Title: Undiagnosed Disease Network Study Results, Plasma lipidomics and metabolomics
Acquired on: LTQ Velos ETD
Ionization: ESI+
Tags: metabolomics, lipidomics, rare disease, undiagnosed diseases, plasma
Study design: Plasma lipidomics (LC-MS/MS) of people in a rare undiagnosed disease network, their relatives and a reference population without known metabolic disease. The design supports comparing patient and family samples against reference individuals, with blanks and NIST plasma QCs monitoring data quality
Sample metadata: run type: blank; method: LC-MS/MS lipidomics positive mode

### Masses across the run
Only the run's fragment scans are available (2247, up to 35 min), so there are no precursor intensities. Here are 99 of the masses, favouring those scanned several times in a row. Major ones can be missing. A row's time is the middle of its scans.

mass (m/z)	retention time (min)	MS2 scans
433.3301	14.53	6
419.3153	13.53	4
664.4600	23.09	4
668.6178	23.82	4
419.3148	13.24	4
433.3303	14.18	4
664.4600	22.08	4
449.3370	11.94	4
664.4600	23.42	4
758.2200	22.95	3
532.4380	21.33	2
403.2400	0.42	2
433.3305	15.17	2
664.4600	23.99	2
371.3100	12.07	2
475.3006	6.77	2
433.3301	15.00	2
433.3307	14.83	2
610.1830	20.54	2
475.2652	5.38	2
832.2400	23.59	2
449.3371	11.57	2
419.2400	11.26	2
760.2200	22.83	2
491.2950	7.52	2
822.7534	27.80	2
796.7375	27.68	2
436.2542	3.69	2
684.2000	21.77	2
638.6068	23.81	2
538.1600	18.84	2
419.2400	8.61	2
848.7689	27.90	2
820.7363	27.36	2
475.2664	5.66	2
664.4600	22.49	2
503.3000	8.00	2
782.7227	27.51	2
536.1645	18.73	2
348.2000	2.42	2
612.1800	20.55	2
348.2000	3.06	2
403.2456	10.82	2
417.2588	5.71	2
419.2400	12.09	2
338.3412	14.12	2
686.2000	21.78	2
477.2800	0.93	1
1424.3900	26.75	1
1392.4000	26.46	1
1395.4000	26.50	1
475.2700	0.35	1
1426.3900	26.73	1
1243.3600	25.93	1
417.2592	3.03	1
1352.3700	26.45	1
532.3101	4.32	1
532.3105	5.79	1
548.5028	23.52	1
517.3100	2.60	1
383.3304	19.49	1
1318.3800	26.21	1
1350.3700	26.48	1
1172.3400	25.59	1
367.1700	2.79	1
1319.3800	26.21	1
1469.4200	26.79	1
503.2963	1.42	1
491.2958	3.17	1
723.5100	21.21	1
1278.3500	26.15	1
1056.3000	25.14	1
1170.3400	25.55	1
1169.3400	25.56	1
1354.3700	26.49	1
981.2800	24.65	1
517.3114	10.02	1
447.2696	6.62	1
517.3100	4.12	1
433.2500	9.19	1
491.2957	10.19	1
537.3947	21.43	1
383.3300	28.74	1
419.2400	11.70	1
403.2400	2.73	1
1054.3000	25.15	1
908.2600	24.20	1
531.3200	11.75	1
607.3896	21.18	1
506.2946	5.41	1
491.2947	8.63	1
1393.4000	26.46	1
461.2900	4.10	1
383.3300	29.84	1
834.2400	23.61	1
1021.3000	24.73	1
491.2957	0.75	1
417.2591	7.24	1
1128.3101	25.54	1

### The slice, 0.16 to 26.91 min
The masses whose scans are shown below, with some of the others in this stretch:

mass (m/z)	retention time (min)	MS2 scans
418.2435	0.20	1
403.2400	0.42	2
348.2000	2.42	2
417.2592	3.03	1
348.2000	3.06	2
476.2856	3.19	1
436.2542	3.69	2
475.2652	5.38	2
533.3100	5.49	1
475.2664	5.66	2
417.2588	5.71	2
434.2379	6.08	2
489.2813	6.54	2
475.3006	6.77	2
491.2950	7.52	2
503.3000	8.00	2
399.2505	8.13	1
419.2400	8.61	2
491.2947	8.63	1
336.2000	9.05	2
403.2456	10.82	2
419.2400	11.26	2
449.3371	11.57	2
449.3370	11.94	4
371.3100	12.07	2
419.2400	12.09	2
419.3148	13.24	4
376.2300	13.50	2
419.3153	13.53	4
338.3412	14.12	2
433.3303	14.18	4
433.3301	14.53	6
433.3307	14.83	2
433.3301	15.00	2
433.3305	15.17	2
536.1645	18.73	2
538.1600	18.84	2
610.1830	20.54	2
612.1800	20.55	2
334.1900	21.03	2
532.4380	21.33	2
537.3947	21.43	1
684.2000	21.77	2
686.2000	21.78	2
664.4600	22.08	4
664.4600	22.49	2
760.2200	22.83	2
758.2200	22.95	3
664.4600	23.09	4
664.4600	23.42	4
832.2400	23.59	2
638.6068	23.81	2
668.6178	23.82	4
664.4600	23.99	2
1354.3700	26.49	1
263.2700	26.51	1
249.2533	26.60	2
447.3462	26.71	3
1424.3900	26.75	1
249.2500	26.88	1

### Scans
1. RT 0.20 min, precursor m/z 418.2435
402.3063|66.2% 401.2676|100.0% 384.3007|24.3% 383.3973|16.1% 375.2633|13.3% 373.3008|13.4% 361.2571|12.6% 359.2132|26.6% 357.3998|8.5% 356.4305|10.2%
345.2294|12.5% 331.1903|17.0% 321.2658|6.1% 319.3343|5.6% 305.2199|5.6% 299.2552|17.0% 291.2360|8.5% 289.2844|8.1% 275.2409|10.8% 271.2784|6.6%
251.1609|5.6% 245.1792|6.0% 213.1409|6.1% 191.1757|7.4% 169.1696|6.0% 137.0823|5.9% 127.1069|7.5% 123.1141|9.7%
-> Low-mass fragments fit 169.1696 C10H21N2+, 137.0823 C6H9N4+. No confident formula. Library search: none.

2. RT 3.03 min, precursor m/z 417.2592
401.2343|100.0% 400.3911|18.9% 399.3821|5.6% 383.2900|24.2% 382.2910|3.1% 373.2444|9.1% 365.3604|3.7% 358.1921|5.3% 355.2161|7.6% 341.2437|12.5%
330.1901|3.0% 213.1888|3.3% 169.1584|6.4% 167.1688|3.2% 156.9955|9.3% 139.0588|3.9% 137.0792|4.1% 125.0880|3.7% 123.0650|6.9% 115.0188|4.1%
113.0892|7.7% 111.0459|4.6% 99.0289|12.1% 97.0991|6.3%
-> Low-mass fragments fit 169.1584 C11H21O+, 123.0650 C4H11O4+. No confident formula. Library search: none.

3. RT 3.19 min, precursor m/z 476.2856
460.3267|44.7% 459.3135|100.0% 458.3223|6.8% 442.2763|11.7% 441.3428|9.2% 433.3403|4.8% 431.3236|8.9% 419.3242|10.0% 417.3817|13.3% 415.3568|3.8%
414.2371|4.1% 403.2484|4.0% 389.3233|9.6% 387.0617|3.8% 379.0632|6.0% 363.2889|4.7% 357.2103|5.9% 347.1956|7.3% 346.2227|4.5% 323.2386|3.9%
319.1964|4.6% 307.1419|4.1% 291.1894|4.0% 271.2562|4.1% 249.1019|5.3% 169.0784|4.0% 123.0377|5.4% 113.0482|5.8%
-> Tentative composition C23H42NO9+. A better scan would help confirm this. Much of the strong signal is not assigned to this ion.

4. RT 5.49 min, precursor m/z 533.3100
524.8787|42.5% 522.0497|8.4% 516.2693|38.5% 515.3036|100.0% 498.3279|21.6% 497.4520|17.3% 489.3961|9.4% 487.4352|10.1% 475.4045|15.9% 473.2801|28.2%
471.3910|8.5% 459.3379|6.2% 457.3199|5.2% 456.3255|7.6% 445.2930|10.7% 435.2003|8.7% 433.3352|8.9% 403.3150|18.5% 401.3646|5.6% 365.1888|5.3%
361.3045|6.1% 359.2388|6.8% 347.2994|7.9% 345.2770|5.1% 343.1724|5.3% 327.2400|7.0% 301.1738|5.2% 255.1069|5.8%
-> Tentative composition C30H45O8+.

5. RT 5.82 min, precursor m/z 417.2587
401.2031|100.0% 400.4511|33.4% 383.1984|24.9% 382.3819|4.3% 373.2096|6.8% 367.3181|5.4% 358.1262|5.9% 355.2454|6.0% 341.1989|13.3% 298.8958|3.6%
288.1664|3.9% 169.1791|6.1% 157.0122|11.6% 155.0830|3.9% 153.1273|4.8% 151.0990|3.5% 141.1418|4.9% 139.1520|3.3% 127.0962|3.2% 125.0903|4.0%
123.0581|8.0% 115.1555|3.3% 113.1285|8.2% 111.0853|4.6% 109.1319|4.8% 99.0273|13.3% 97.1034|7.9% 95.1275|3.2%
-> Tentative composition C20H37N2O7+. Another ion of the same compound would help confirm this. Much of the strong signal is not assigned to this ion.

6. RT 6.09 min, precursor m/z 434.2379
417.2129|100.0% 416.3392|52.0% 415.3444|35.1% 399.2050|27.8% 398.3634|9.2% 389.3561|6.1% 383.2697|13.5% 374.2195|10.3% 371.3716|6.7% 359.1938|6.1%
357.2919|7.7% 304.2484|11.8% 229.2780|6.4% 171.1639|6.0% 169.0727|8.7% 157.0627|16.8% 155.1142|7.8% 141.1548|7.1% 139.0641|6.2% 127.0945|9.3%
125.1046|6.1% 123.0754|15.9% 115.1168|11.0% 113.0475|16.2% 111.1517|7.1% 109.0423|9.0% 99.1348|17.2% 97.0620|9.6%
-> Tentative composition C20H36NO9+. A better scan would help confirm this.

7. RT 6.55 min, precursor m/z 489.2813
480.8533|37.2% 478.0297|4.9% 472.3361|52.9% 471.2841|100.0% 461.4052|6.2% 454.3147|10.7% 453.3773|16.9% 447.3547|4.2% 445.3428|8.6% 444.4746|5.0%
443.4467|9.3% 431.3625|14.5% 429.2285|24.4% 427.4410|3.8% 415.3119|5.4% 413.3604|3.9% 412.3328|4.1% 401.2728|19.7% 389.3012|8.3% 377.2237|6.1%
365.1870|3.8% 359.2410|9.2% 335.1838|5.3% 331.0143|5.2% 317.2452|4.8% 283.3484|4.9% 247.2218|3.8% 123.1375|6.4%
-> Tentative composition C26H42NaO7+. A better scan would help confirm this.

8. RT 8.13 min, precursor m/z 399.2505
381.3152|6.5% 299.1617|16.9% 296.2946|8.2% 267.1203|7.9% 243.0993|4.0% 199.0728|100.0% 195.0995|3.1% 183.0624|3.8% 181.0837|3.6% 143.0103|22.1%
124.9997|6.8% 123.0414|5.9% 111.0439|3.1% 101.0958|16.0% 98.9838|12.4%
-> Assigned ions: 199.0728 C6H16O5P+, 143.0103 C2H8O5P+. Likely Tri(butoxyethyl)phosphate, CCCCOCCOP(=O)(OCCOCCCC)OCCOCCCC (C18H39O7P, [M+H]+). (p = 0.89). Class: Organic phosphoric acids and derivatives.
Candidates for C18H39O7P [M+H]+, with the chance of each:
  Tri(butoxyethyl)phosphate, CCCCOCCOP(=O)(OCCOCCCC)OCCOCCCC, p=89%
  none of these, p=11%

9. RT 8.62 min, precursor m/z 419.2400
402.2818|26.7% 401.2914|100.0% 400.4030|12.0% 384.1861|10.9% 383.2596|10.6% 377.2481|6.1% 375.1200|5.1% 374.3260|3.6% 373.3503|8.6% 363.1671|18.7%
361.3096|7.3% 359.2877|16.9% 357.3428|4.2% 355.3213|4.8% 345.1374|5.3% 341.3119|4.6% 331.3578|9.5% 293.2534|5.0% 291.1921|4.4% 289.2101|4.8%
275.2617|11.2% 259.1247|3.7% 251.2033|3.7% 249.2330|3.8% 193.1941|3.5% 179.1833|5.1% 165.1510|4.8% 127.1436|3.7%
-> Tentative composition C22H36NaO6+. A better scan would help confirm this.

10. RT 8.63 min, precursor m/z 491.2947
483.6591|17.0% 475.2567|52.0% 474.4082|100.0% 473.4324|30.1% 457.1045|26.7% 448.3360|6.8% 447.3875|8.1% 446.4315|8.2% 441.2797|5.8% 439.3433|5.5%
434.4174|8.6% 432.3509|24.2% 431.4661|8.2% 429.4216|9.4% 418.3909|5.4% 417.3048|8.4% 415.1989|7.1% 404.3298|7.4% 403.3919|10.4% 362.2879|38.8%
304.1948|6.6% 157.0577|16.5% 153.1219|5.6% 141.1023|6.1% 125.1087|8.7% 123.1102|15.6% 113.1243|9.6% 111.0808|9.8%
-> Low-mass fragments fit 141.1023 C7H13N2O+, 111.0808 C7H11O+. No confident formula. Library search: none.

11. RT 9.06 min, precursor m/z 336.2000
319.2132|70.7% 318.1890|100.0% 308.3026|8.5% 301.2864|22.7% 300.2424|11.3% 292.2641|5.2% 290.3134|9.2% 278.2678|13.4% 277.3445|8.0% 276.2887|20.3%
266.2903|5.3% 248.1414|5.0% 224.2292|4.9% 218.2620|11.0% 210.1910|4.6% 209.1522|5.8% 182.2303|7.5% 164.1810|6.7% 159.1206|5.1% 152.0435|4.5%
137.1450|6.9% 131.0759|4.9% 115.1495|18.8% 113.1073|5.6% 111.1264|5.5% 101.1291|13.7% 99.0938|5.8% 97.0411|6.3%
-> Neutral losses: H2O to 318.1890. Low-mass fragments fit 113.1073 C6H13N2+. No confident formula. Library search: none.

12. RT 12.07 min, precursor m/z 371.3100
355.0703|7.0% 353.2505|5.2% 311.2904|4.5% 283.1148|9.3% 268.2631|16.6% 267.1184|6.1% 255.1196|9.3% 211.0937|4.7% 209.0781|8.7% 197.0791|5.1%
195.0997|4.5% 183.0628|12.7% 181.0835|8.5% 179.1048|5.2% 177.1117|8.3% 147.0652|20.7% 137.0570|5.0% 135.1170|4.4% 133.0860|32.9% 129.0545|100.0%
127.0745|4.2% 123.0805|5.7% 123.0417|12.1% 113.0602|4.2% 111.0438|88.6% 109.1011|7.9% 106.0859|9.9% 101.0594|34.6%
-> Low-mass fragments fit 147.0652 C6H11O4+, 133.0860 C6H13O3+, 129.0545 C6H9O3+, 111.0438 C6H7O2+, 101.0594 C5H9O2+. Possible markers: 133.0860 (polyethylene glycol unit). No confident formula. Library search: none.

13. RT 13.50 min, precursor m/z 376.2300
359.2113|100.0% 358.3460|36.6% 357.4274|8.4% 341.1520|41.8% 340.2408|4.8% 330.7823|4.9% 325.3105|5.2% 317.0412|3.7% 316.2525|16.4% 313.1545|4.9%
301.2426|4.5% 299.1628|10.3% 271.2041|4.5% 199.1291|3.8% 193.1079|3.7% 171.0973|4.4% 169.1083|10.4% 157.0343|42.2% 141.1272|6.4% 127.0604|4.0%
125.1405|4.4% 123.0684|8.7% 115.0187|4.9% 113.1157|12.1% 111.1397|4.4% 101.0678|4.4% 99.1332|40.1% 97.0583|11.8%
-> Low-mass fragments fit 169.1083 C7H13N4O+, 141.1272 C9H17O+. No confident formula. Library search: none.

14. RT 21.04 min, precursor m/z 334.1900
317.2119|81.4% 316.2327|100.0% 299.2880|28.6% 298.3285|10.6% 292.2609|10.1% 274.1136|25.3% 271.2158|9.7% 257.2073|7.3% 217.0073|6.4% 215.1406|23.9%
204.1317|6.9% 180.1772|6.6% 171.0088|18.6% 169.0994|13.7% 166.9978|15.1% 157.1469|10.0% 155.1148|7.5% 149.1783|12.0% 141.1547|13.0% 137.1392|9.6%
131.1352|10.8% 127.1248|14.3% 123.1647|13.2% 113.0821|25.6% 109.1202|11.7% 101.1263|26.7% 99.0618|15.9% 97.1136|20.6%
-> Low-mass fragments fit 113.0821 C4H9N4+. No confident formula. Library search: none.

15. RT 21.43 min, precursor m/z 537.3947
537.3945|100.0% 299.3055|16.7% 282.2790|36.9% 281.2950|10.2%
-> Tentative composition C35H53O4+. A better scan would help confirm this.

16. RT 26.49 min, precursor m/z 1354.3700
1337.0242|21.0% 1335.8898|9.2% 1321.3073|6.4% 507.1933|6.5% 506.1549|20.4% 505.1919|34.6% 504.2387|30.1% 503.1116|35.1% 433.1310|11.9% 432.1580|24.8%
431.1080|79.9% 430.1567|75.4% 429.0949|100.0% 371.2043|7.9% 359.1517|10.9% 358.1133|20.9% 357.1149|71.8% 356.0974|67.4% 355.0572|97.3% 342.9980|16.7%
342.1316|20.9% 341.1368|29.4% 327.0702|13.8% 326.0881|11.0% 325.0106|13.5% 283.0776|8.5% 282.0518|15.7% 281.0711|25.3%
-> Likely siloxane background ion. A better scan would help confirm this. (p = 0.93)

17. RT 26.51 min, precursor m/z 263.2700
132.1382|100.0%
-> Tentative composition C14H35N2O2+. (p = 0.74)

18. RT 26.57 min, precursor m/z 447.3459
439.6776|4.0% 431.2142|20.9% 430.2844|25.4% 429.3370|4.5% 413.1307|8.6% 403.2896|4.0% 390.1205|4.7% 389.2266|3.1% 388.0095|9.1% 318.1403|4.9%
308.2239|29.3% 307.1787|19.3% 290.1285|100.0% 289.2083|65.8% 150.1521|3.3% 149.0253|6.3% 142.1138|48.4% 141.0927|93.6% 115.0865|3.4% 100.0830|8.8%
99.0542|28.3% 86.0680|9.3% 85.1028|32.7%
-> Tentative composition C28H47O4+. A better scan would help confirm this. Much of the strong signal is not assigned to this ion.

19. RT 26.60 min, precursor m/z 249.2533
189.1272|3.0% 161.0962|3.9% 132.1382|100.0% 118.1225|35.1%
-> Low-mass fragments fit 132.1382 C7H18NO+, 118.1225 C6H16NO+. No confident formula. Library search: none.

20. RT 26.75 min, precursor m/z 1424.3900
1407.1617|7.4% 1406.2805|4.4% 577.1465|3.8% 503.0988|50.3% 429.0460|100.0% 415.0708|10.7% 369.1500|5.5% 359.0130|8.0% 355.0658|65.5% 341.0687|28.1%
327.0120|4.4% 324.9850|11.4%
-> Likely siloxane background ion. A better scan would help confirm this. (p = 0.93)

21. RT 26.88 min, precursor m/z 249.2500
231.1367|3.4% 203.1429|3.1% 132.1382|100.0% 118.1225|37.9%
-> No confident formula. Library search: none.

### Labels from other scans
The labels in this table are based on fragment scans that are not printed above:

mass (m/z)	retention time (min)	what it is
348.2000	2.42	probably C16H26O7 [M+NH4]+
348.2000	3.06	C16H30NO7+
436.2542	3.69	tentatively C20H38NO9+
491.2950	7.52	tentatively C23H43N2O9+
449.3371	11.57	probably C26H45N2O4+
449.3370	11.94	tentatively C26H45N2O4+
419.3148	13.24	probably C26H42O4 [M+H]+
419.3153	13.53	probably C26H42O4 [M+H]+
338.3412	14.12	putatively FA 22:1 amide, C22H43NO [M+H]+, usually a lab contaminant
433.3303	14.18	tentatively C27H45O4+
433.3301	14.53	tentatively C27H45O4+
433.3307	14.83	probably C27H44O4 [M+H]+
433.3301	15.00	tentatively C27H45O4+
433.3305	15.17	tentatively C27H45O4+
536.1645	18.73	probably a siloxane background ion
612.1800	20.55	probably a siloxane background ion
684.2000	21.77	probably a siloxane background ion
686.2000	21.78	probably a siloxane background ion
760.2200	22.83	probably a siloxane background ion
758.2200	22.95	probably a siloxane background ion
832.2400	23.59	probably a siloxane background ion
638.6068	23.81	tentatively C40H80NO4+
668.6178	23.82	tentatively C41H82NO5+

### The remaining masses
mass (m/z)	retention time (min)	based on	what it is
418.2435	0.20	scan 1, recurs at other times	no label (perhaps background, or a peak's tail)
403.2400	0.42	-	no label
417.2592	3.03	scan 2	no label
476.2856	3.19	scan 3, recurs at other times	tentatively C23H42NO9+ (the spectrum may be mixed) (perhaps background, or a peak's tail)
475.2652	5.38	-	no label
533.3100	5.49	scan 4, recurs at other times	tentatively C30H45O8+ (perhaps background, or a peak's tail)
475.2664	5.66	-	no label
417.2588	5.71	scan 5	tentatively C20H37N2O7+ (the spectrum may be mixed)
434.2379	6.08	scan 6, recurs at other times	tentatively C20H36NO9+ (perhaps background, or a peak's tail)
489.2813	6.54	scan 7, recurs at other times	tentatively C26H42NaO7+ (perhaps background, or a peak's tail)
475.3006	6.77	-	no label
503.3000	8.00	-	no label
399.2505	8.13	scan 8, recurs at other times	likely Tri(butoxyethyl)phosphate, C18H39O7P [M+H]+, usually a lab contaminant (perhaps background, or a peak's tail)
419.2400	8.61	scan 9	tentatively C22H36NaO6+
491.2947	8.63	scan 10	no label
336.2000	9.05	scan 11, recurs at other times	no label (perhaps background, or a peak's tail)
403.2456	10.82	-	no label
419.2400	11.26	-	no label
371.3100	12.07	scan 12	no label
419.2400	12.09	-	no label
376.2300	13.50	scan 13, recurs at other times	no label (perhaps background, or a peak's tail)
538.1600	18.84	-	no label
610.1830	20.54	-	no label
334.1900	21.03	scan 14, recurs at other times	no label (perhaps background, or a peak's tail)
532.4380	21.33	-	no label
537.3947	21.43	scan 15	tentatively C35H53O4+
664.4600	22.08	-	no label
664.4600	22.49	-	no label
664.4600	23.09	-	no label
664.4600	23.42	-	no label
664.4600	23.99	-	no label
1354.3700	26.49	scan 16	probably a siloxane background ion
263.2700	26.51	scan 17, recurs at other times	tentatively C14H35N2O2+ (perhaps background, or a peak's tail)
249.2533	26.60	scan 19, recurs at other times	no label (perhaps background, or a peak's tail)
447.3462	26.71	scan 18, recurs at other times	tentatively C28H47O4+ (the spectrum may be mixed) (perhaps background, or a peak's tail)
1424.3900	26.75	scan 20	probably a siloxane background ion
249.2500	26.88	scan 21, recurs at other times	no label (perhaps background, or a peak's tail)